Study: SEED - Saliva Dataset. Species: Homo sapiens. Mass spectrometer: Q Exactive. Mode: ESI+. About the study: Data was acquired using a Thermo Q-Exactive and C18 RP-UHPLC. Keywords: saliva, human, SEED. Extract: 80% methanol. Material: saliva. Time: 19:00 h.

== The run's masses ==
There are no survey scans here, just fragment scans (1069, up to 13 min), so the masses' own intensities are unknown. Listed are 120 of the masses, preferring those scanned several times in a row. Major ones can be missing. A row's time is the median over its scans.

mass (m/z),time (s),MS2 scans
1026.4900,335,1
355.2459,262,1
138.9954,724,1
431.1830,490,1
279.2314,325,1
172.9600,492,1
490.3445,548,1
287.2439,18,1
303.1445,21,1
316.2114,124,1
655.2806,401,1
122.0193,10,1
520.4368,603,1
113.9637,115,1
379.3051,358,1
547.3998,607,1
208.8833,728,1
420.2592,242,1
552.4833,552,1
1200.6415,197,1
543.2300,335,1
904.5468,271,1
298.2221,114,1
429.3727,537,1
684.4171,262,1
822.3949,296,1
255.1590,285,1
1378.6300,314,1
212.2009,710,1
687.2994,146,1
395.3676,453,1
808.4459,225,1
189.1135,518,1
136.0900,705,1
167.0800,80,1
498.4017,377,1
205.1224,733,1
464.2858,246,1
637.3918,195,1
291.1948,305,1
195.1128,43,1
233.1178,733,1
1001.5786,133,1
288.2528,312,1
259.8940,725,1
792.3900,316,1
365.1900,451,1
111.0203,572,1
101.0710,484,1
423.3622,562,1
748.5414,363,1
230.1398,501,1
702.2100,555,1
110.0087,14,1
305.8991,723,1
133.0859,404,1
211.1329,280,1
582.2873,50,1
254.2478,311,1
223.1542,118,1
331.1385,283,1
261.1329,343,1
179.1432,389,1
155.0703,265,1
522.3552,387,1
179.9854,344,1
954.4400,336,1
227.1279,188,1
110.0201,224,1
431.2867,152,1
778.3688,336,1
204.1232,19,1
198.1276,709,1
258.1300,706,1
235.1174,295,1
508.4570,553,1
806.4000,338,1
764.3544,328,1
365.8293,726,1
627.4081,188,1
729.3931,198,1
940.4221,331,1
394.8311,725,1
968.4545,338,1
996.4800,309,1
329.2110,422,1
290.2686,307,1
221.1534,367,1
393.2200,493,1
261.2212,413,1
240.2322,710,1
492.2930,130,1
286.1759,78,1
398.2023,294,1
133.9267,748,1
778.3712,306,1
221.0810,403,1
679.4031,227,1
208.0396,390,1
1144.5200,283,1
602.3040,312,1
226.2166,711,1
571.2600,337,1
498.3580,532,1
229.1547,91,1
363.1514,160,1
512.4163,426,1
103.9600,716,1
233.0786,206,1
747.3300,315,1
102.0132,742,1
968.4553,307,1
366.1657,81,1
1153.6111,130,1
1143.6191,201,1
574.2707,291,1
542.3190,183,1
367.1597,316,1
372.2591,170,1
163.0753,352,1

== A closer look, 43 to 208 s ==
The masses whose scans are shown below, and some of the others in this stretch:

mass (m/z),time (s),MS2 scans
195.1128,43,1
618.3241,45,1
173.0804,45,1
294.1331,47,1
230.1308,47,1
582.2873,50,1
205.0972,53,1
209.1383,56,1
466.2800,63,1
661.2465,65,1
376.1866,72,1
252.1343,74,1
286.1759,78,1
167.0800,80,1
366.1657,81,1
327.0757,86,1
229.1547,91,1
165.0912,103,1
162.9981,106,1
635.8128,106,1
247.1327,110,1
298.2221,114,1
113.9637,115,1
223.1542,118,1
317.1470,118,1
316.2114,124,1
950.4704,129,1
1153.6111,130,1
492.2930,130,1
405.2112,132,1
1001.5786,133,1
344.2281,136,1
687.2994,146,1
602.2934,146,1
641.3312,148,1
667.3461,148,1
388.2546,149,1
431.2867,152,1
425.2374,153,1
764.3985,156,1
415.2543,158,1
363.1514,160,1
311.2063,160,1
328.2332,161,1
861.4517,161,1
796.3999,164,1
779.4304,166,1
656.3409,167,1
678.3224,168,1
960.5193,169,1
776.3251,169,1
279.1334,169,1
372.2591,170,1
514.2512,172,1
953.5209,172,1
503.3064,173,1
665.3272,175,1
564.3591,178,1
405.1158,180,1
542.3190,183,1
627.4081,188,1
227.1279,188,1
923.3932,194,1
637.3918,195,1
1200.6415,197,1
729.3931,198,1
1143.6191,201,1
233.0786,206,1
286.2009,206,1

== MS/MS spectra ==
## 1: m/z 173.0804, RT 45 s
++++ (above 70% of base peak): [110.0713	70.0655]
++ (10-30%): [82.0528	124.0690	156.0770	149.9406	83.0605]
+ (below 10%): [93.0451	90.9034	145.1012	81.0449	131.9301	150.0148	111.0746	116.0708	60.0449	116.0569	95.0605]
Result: Fragments with one fitting formula: 156.0770 C6H10N3O2+, 110.0713 C5H8N3+, 93.0451 C5H5N2+, 83.0605 C4H7N2+, 81.0449 C4H5N2+, 70.0655 C4H8N+. No confident formula. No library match.

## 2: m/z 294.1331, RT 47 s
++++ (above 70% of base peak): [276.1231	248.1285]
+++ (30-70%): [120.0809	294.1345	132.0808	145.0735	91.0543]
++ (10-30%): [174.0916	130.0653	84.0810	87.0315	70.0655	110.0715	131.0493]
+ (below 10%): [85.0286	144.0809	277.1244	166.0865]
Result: The ion is C15H20NO5+.
Peak formulas, by exact mass:
  m/z 70.0655 C4H8N+
  m/z 84.0810 C5H10N+
  m/z 85.0286 C4H5O2+
  m/z 91.0543 C7H7+
  m/z 120.0809 C8H10N+
  m/z 130.0653 C9H8N+
  m/z 131.0493 C9H7O+
  m/z 132.0808 C9H10N+
  m/z 144.0809 C10H10N+
  m/z 166.0865 C9H12NO2+
  m/z 174.0916 C11H12NO+
  m/z 248.1285 C14H18NO3+
  m/z 276.1231 C15H18NO4+
  m/z 294.1345 C15H20NO5+ (precursor)

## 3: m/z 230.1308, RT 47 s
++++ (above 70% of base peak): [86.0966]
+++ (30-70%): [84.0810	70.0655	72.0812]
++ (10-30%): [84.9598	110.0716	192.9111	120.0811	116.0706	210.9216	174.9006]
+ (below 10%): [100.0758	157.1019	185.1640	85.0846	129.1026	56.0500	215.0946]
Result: Fragments with one fitting formula: 120.0811 C8H10N+, 110.0716 C5H8N3+, 100.0758 C5H10NO+, 86.0966 C5H12N+, 84.0810 C5H10N+, 72.0812 C4H10N+, 70.0655 C4H8N+. No confident formula. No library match.

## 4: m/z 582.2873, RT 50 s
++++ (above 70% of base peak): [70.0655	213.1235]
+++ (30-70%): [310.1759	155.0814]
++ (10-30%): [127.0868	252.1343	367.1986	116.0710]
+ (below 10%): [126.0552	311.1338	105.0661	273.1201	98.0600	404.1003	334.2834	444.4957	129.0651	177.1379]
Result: Ion C25H40N7O9+, likely [M+H]+ of C25H39N7O9; structure open. Class: Polypeptides.
Peak formulas, by exact mass:
  m/z 70.0655 C4H8N+
  m/z 98.0600 C5H8NO+
  m/z 105.0661 C3H9N2O2+
  m/z 116.0710 C5H10NO2+
  m/z 126.0552 C6H8NO2+
  m/z 127.0868 C6H11N2O+
  m/z 129.0651 C5H9N2O2+
  m/z 155.0814 C7H11N2O2+
  m/z 177.1379 C11H17N2+
  m/z 213.1235 C10H17N2O3+
  m/z 252.1343 C12H18N3O3+
  m/z 273.1201 C10H17N4O5+
  m/z 310.1759 C15H24N3O4+
  m/z 311.1338 C12H23O9+
  m/z 367.1986 C17H27N4O5+
Structure candidates for C25H39N7O9 [M+H]+, most likely first:
  0.21 NC(=O)CCC(NC(=O)C(N)CO)C(=O)NCC(=O)N1CCCC1C(=O)N1CCCC1C(=O)N1CCCC1C(=O)O (in silico)
  0.79 other

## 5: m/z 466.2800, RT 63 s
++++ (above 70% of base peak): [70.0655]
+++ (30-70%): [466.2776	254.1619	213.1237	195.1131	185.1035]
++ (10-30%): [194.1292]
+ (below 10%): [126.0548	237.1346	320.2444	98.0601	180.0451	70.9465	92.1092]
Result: Ion C21H36N7O5+, likely [M+H]+ of C21H35N7O5; structure open. Class: Polypeptides.
Peak formulas, by exact mass:
  m/z 70.0655 C4H8N+
  m/z 98.0601 C5H8NO+
  m/z 126.0548 C6H8NO2+
  m/z 185.1035 C7H13N4O2+
  m/z 194.1292 C10H16N3O+
  m/z 195.1131 C10H15N2O2+
  m/z 213.1237 C10H17N2O3+
  m/z 237.1346 C11H17N4O2+
  m/z 254.1619 C11H20N5O2+
  m/z 466.2776 C21H36N7O5+ (precursor)
Structure candidates for C21H35N7O5 [M+H]+, most likely first:
  0.19 N=C(N)NCCCC(NC(=O)C1CCCN1)C(=O)N1CCCC1C(=O)N1CCCC1C(=O)O (in silico)
  0.03 N=C(N)NCCCC(N)C(=O)N1CCCC1C(=O)N1CCCC1C(=O)N1CCCC1C(=O)O (in silico)
  0.78 other

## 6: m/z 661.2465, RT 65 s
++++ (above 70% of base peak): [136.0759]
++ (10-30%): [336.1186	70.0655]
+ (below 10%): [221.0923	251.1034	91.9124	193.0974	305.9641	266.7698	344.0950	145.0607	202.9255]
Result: Fragments with one fitting formula: 136.0759 C8H10NO+, 70.0655 C4H8N+. No confident formula. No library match.

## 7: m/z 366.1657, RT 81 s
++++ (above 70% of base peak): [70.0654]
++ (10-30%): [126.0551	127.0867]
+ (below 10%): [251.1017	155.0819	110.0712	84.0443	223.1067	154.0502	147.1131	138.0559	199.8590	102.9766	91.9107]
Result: Ion C17H24N3O6+, likely [M+H]+ of C17H23N3O6; structure open.
Peak formulas, by exact mass:
  m/z 70.0654 C4H8N+
  m/z 84.0443 C4H6NO+
  m/z 110.0712 C5H8N3+
  m/z 126.0551 C6H8NO2+
  m/z 127.0867 C6H11N2O+
  m/z 147.1131 C6H15N2O2+
  m/z 154.0502 C7H8NO3+
  m/z 155.0819 C7H11N2O2+

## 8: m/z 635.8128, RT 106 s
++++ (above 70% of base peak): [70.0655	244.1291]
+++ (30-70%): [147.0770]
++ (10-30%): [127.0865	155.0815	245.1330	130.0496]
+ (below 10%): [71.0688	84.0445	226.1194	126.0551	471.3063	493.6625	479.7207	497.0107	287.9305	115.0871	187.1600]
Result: Fragments with one fitting formula: 155.0815 C7H11N2O2+, 147.0770 C5H11N2O3+, 130.0496 C5H8NO3+, 127.0865 C6H11N2O+, 84.0445 C4H6NO+, 70.0655 C4H8N+. No confident formula. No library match.

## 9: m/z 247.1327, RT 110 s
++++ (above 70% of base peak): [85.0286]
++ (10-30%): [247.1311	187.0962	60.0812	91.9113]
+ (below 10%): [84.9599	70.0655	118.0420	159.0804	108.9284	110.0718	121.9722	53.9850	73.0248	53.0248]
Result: Best ion formula, uncertain: C15H19O3+.
Peak formulas, by exact mass:
  m/z 85.0286 C4H5O2+
  m/z 159.0804 C11H11O+
  m/z 247.1311 C15H19O3+ (precursor)

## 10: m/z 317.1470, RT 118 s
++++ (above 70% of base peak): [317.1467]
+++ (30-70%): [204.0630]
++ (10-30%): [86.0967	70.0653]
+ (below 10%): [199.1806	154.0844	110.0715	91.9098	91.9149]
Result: [M+Na]+ of C15H22N2O4; a weak lead is H-Leu-Tyr-OH, CC(C)CC(N)C(=O)NC(Cc1ccc(O)cc1)C(=O)O or something close to it. Class: Carboxylic acids and derivatives.
Peak formulas, by exact mass:
  m/z 70.0653 C4H8N+
  m/z 86.0967 C5H12N+
  m/z 154.0844 C6H13NNaO2+
  m/z 204.0630 C9H11NNaO3+
  m/z 317.1467 C15H22N2NaO4+ (precursor)
Structure candidates for C15H22N2O4 [M+Na]+, most likely first:
  0.16 H-Leu-Tyr-OH, CC(C)CC(N)C(=O)NC(Cc1ccc(O)cc1)C(=O)O
  0.16 Ile-Tyr, CCC(C)C(N)C(=O)NC(Cc1ccc(O)cc1)C(=O)O
  0.10 H-Tyr-Leu-OH, CC(C)CC(NC(=O)C(N)Cc1ccc(O)cc1)C(=O)O
  0.05 H-Tyr-Ile-OH, CCC(C)C(NC(=O)C(N)Cc1ccc(O)cc1)C(=O)O
  0.53 other

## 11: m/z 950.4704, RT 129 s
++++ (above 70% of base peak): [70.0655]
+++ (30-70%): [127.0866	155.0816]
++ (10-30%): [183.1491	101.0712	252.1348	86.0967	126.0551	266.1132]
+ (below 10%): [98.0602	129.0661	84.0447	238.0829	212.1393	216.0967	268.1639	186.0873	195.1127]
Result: Fragments with one fitting formula: 155.0816 C7H11N2O2+, 129.0661 C5H9N2O2+, 127.0866 C6H11N2O+, 126.0551 C6H8NO2+, 101.0712 C4H9N2O+, 98.0602 C5H8NO+, 86.0967 C5H12N+, 84.0447 C4H6NO+, 70.0655 C4H8N+. No confident formula. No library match.

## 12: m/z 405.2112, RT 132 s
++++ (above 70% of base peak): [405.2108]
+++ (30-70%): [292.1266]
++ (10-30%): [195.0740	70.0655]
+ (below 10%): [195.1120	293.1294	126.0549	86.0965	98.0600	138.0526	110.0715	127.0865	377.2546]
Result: Ion C18H30N4NaO5+, likely [M+Na]+ of C18H30N4O5; structure open. Class: Polypeptides.
Peak formulas, by exact mass:
  m/z 70.0655 C4H8N+
  m/z 86.0965 C5H12N+
  m/z 98.0600 C5H8NO+
  m/z 126.0549 C6H8NO2+
  m/z 195.0740 C7H12N2NaO3+
  m/z 195.1120 C10H15N2O2+
  m/z 292.1266 C12H19N3NaO4+
  m/z 405.2108 C18H30N4NaO5+ (precursor)
Structure candidates for C18H30N4O5 [M+Na]+, most likely first:
  0.09 CC(C)CC(NC(=O)C1CCCN1C(=O)C1CCCN1C(=O)CN)C(=O)O (in silico)
  0.07 CCC(C)C(NC(=O)C1CCCN1C(=O)C1CCCN1C(=O)CN)C(=O)O (in silico)
  0.84 other

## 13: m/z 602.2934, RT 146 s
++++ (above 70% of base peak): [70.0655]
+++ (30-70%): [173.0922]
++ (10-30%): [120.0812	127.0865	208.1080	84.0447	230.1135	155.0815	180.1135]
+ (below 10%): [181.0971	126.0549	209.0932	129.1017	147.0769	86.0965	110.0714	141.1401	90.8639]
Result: Fragments with one fitting formula: 173.0922 C7H13N2O3+, 155.0815 C7H11N2O2+, 127.0865 C6H11N2O+, 120.0812 C8H10N+, 84.0447 C4H6NO+, 70.0655 C4H8N+. No confident formula. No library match.

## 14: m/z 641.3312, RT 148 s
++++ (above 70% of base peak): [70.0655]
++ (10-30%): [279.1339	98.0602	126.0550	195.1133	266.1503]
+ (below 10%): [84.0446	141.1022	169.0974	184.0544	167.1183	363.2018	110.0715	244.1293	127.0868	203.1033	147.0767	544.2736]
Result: Fragments with one fitting formula: 169.0974 C8H13N2O2+, 167.1183 C9H15N2O+, 141.1022 C7H13N2O+, 126.0550 C6H8NO2+, 110.0715 C5H8N3+, 98.0602 C5H8NO+, 84.0446 C4H6NO+, 70.0655 C4H8N+. No confident formula. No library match.

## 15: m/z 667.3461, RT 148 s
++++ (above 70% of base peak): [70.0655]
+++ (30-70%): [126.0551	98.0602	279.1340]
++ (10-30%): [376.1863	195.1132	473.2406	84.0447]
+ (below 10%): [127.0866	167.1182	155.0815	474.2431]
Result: Ion C34H47N6O8+, likely [M+H]+ of C34H46N6O8; structure open.
Peak formulas, by exact mass:
  m/z 70.0655 C4H8N+
  m/z 84.0447 C4H6NO+
  m/z 98.0602 C5H8NO+
  m/z 126.0551 C6H8NO2+
  m/z 127.0866 C6H11N2O+
  m/z 155.0815 C7H11N2O2+
  m/z 167.1182 C9H15N2O+
  m/z 195.1132 C10H15N2O2+
  m/z 279.1340 C14H19N2O4+
  m/z 376.1863 C19H26N3O5+
  m/z 473.2406 C24H33N4O6+
Structure candidates for C34H46N6O8 [M+H]+, most likely first:
  0.21 O=C(O)C(Cc1ccc(O)cc1)NC(=O)C1CCCN1C(=O)C1CCCN1C(=O)C1CCCN1C(=O)C1CCCN1C(=O)C1CCCN1 (in silico)
  0.79 other

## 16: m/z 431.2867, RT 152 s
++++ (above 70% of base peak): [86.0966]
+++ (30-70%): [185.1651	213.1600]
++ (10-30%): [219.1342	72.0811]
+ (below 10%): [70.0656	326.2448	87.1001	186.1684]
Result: Ion C20H39N4O6+, likely [M+H]+ of C20H38N4O6; structure open. Class: Polypeptides.
Peak formulas, by exact mass:
  m/z 70.0656 C4H8N+
  m/z 72.0811 C4H10N+
  m/z 86.0966 C5H12N+
  m/z 185.1651 C10H21N2O+
  m/z 213.1600 C11H21N2O2+
  m/z 219.1342 C9H19N2O4+

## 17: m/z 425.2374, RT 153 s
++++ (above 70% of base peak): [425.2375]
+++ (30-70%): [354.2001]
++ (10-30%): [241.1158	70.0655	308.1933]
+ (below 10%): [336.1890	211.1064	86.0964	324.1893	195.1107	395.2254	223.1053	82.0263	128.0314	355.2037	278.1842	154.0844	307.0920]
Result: Ion C18H34N4NaO6+, likely [M+Na]+ of C18H34N4O6; structure open.
Peak formulas, by exact mass:
  m/z 70.0655 C4H8N+
  m/z 82.0263 C2H5NNaO+
  m/z 86.0964 C5H12N+
  m/z 128.0314 C3H7NNaO3+
  m/z 154.0844 C6H13NNaO2+
  m/z 195.1107 C8H16N2NaO2+
  m/z 211.1064 C8H16N2NaO3+
  m/z 223.1053 C9H16N2NaO3+
  m/z 241.1158 C9H18N2NaO4+
  m/z 278.1842 C13H25N3NaO2+
  m/z 324.1893 C14H27N3NaO4+
  m/z 336.1890 C15H27N3NaO4+
  m/z 354.2001 C15H29N3NaO5+
  m/z 395.2254 C17H32N4NaO5+
  m/z 425.2375 C18H34N4NaO6+ (precursor)

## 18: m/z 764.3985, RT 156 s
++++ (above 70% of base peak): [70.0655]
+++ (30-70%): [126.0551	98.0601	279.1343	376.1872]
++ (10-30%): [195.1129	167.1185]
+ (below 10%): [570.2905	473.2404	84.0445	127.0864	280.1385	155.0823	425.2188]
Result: Ion C39H54N7O9+, likely [M+H]+ of C39H53N7O9; structure open.
Peak formulas, by exact mass:
  m/z 70.0655 C4H8N+
  m/z 84.0445 C4H6NO+
  m/z 98.0601 C5H8NO+
  m/z 126.0551 C6H8NO2+
  m/z 127.0864 C6H11N2O+
  m/z 167.1185 C9H15N2O+
  m/z 195.1129 C10H15N2O2+
  m/z 473.2404 C24H33N4O6+
Structure candidates for C39H53N7O9 [M+H]+, most likely first:
  0.21 O=C(O)C(Cc1ccc(O)cc1)NC(=O)C1CCCN1C(=O)C1CCCN1C(=O)C1CCCN1C(=O)C1CCCN1C(=O)C1CCCN1C(=O)C1CCCN1 (in silico)
  0.79 other

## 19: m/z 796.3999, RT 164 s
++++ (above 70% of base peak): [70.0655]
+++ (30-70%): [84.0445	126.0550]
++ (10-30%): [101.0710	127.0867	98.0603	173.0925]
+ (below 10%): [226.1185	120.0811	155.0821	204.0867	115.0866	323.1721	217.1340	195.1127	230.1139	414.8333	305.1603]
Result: Fragments with one fitting formula: 173.0925 C7H13N2O3+, 155.0821 C7H11N2O2+, 127.0867 C6H11N2O+, 126.0550 C6H8NO2+, 120.0811 C8H10N+, 115.0866 C5H11N2O+, 101.0710 C4H9N2O+, 98.0603 C5H8NO+, 84.0445 C4H6NO+, 70.0655 C4H8N+. No confident formula. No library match.

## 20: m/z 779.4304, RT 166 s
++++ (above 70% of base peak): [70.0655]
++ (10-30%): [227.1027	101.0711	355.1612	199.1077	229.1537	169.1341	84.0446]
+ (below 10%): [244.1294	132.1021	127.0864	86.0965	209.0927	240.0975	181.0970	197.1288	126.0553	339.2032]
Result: The ion is C36H59N8O11+.
Peak formulas, by exact mass:
  m/z 70.0655 C4H8N+
  m/z 84.0446 C4H6NO+
  m/z 86.0965 C5H12N+
  m/z 101.0711 C4H9N2O+
  m/z 127.0864 C6H11N2O+
  m/z 132.1021 C6H14NO2+
  m/z 169.1341 C9H17N2O+
  m/z 199.1077 C9H15N2O3+
  m/z 227.1027 C10H15N2O4+
  m/z 244.1294 C10H18N3O4+

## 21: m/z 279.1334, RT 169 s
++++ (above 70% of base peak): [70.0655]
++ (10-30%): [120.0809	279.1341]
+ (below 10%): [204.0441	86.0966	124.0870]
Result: [M+H]+ of C14H18N2O4; probably prolyltyrosine, O=C(O)C(Cc1ccc(O)cc1)NC(=O)C1CCCN1 or a near isomer. Class: Carboxylic acids and derivatives.
Peak formulas, by exact mass:
  m/z 70.0655 C4H8N+
  m/z 120.0809 C8H10N+
  m/z 279.1341 C14H19N2O4+ (precursor)

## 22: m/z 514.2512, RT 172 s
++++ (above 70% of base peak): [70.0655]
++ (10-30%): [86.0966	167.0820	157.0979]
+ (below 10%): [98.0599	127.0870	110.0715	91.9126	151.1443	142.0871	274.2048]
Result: The ion is C22H36N5O9+. A better scan would help confirm this.
Peak formulas, by exact mass:
  m/z 70.0655 C4H8N+
  m/z 86.0966 C5H12N+
  m/z 98.0599 C5H8NO+
  m/z 110.0715 C5H8N3+
  m/z 127.0870 C6H11N2O+
  m/z 142.0871 C7H12NO2+
  m/z 157.0979 C7H13N2O2+
  m/z 167.0820 C8H11N2O2+

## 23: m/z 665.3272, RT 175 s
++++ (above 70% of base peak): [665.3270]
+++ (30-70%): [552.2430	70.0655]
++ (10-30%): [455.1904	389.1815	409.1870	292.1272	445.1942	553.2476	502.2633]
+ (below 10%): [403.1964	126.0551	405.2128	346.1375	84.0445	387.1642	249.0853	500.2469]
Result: Ion C32H46N6NaO8+, likely [M+Na]+ of C32H46N6O8; structure open. Class: Polypeptides.
Peak formulas, by exact mass:
  m/z 70.0655 C4H8N+
  m/z 84.0445 C4H6NO+
  m/z 126.0551 C6H8NO2+
  m/z 292.1272 C12H19N3NaO4+
  m/z 500.2469 C23H35N5NaO6+
  m/z 502.2633 C23H37N5NaO6+
  m/z 552.2430 C26H35N5NaO7+
  m/z 665.3270 C32H46N6NaO8+ (precursor)
Structure candidates for C32H46N6O8 [M+Na]+, most likely first:
  0.09 CCC(C)C(NC(=O)C1CCCN1C(=O)CNC(=O)C1CCCN1C(=O)C1CCCN1C(=O)C(N)Cc1ccc(O)cc1)C(=O)O (in silico)
  0.05 CC(C)CC(NC(=O)C1CCCN1C(=O)CNC(=O)C1CCCN1C(=O)C1CCCN1C(=O)C(N)Cc1ccc(O)cc1)C(=O)O (in silico)
  0.86 other

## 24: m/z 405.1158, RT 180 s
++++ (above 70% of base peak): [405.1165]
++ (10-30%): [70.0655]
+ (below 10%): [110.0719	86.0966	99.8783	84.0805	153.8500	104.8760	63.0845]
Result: Fragments with one fitting formula: 86.0966 C5H12N+, 84.0805 C5H10N+, 70.0655 C4H8N+. No confident formula. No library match.

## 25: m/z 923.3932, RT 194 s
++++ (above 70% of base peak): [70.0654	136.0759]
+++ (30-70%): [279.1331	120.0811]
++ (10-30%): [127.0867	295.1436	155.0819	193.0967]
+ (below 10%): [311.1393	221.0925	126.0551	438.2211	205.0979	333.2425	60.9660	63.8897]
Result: The ion is C47H55N8O12+. Class: Polypeptides.
Peak formulas, by exact mass:
  m/z 70.0654 C4H8N+
  m/z 120.0811 C8H10N+
  m/z 126.0551 C6H8NO2+
  m/z 127.0867 C6H11N2O+
  m/z 136.0759 C8H10NO+
  m/z 155.0819 C7H11N2O2+
  m/z 193.0967 C10H13N2O2+
  m/z 205.0979 C11H13N2O2+
  m/z 221.0925 C11H13N2O3+
  m/z 295.1436 C18H19N2O2+
  m/z 311.1393 C18H19N2O3+
  m/z 333.2425 C21H33O3+

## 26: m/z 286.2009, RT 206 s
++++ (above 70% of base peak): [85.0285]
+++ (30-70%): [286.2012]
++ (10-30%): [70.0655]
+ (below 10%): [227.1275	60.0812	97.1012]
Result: The ion is C15H28NO4+. Class: Fatty Acyls.
Peak formulas, by exact mass:
  m/z 60.0812 C3H10N+
  m/z 70.0655 C4H8N+
  m/z 85.0285 C4H5O2+
  m/z 227.1275 C12H19O4+
  m/z 286.2012 C15H28NO4+ (precursor)

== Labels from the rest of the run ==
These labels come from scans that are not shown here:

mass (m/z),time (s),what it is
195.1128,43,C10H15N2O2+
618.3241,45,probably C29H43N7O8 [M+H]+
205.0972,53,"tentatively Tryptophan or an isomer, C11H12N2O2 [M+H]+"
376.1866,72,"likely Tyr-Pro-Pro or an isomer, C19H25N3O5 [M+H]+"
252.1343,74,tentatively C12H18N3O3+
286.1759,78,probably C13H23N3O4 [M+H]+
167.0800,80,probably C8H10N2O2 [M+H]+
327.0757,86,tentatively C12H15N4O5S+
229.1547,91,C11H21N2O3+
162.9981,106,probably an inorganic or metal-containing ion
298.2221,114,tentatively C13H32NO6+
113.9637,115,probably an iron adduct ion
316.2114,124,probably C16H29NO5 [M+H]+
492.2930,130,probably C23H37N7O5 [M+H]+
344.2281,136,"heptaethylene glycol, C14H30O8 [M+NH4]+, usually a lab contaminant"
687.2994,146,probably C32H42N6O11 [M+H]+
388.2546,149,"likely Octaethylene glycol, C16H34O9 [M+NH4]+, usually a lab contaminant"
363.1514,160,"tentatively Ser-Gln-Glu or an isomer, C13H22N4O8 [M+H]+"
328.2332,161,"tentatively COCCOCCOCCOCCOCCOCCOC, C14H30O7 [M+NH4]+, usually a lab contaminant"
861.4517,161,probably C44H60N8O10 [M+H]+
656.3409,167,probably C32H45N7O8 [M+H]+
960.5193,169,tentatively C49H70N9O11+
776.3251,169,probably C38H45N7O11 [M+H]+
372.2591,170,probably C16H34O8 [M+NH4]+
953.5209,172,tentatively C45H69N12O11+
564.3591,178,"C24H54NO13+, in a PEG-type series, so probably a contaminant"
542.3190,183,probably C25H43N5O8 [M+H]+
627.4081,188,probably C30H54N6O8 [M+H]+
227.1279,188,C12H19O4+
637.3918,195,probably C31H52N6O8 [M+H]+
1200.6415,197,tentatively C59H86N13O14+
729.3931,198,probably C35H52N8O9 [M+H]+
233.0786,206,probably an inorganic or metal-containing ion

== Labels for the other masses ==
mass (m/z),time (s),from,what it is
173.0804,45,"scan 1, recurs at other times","unknown (perhaps background, or a peak's tail)"
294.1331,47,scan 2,C15H20NO5+
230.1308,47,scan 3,unknown
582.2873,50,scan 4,probably C25H39N7O9 [M+H]+
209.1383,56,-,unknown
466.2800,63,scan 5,probably C21H35N7O5 [M+H]+
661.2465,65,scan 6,unknown
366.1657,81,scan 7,probably C17H23N3O6 [M+H]+
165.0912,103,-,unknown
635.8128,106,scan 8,unknown
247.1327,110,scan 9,tentatively C15H19O3+
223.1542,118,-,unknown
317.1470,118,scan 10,"tentatively H-Leu-Tyr-OH or an isomer, C15H22N2O4 [M+Na]+"
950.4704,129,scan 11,unknown
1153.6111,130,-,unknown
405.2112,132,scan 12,probably C18H30N4O5 [M+Na]+
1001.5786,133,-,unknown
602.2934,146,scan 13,unknown
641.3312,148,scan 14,unknown
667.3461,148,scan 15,probably C34H46N6O8 [M+H]+
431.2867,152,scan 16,probably C20H38N4O6 [M+H]+
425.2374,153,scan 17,probably C18H34N4O6 [M+Na]+
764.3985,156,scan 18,probably C39H53N7O9 [M+H]+
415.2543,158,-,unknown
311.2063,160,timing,"probably [M+H]+ of the molecule that gives 328.2332 (tentatively COCCOCCOCCOCCOCCOCCOC), usually a lab contaminant"
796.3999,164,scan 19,unknown
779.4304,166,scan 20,C36H59N8O11+
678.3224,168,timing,probably [M+Na]+ of the molecule that gives 656.3409 (C32H45N7O8)
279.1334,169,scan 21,"likely prolyltyrosine or an isomer, C14H18N2O4 [M+H]+"
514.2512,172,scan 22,probably C22H36N5O9+
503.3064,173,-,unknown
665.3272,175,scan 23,probably C32H46N6O8 [M+Na]+
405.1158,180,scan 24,unknown
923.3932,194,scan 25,C47H55N8O12+
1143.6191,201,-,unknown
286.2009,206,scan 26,C15H28NO4+

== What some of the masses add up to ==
- At 161 s, 2 masses probably come from one molecule, tentatively COCCOCCOCCOCCOCCOCCOC (C14H30O7), usually a lab contaminant: 328.2332 [M+NH4]+ and 311.2063 [M+H]+.
- At 167 s, 2 masses probably come from one molecule, C32H45N7O8: 656.3409 [M+H]+ and 678.3224 [M+Na]+.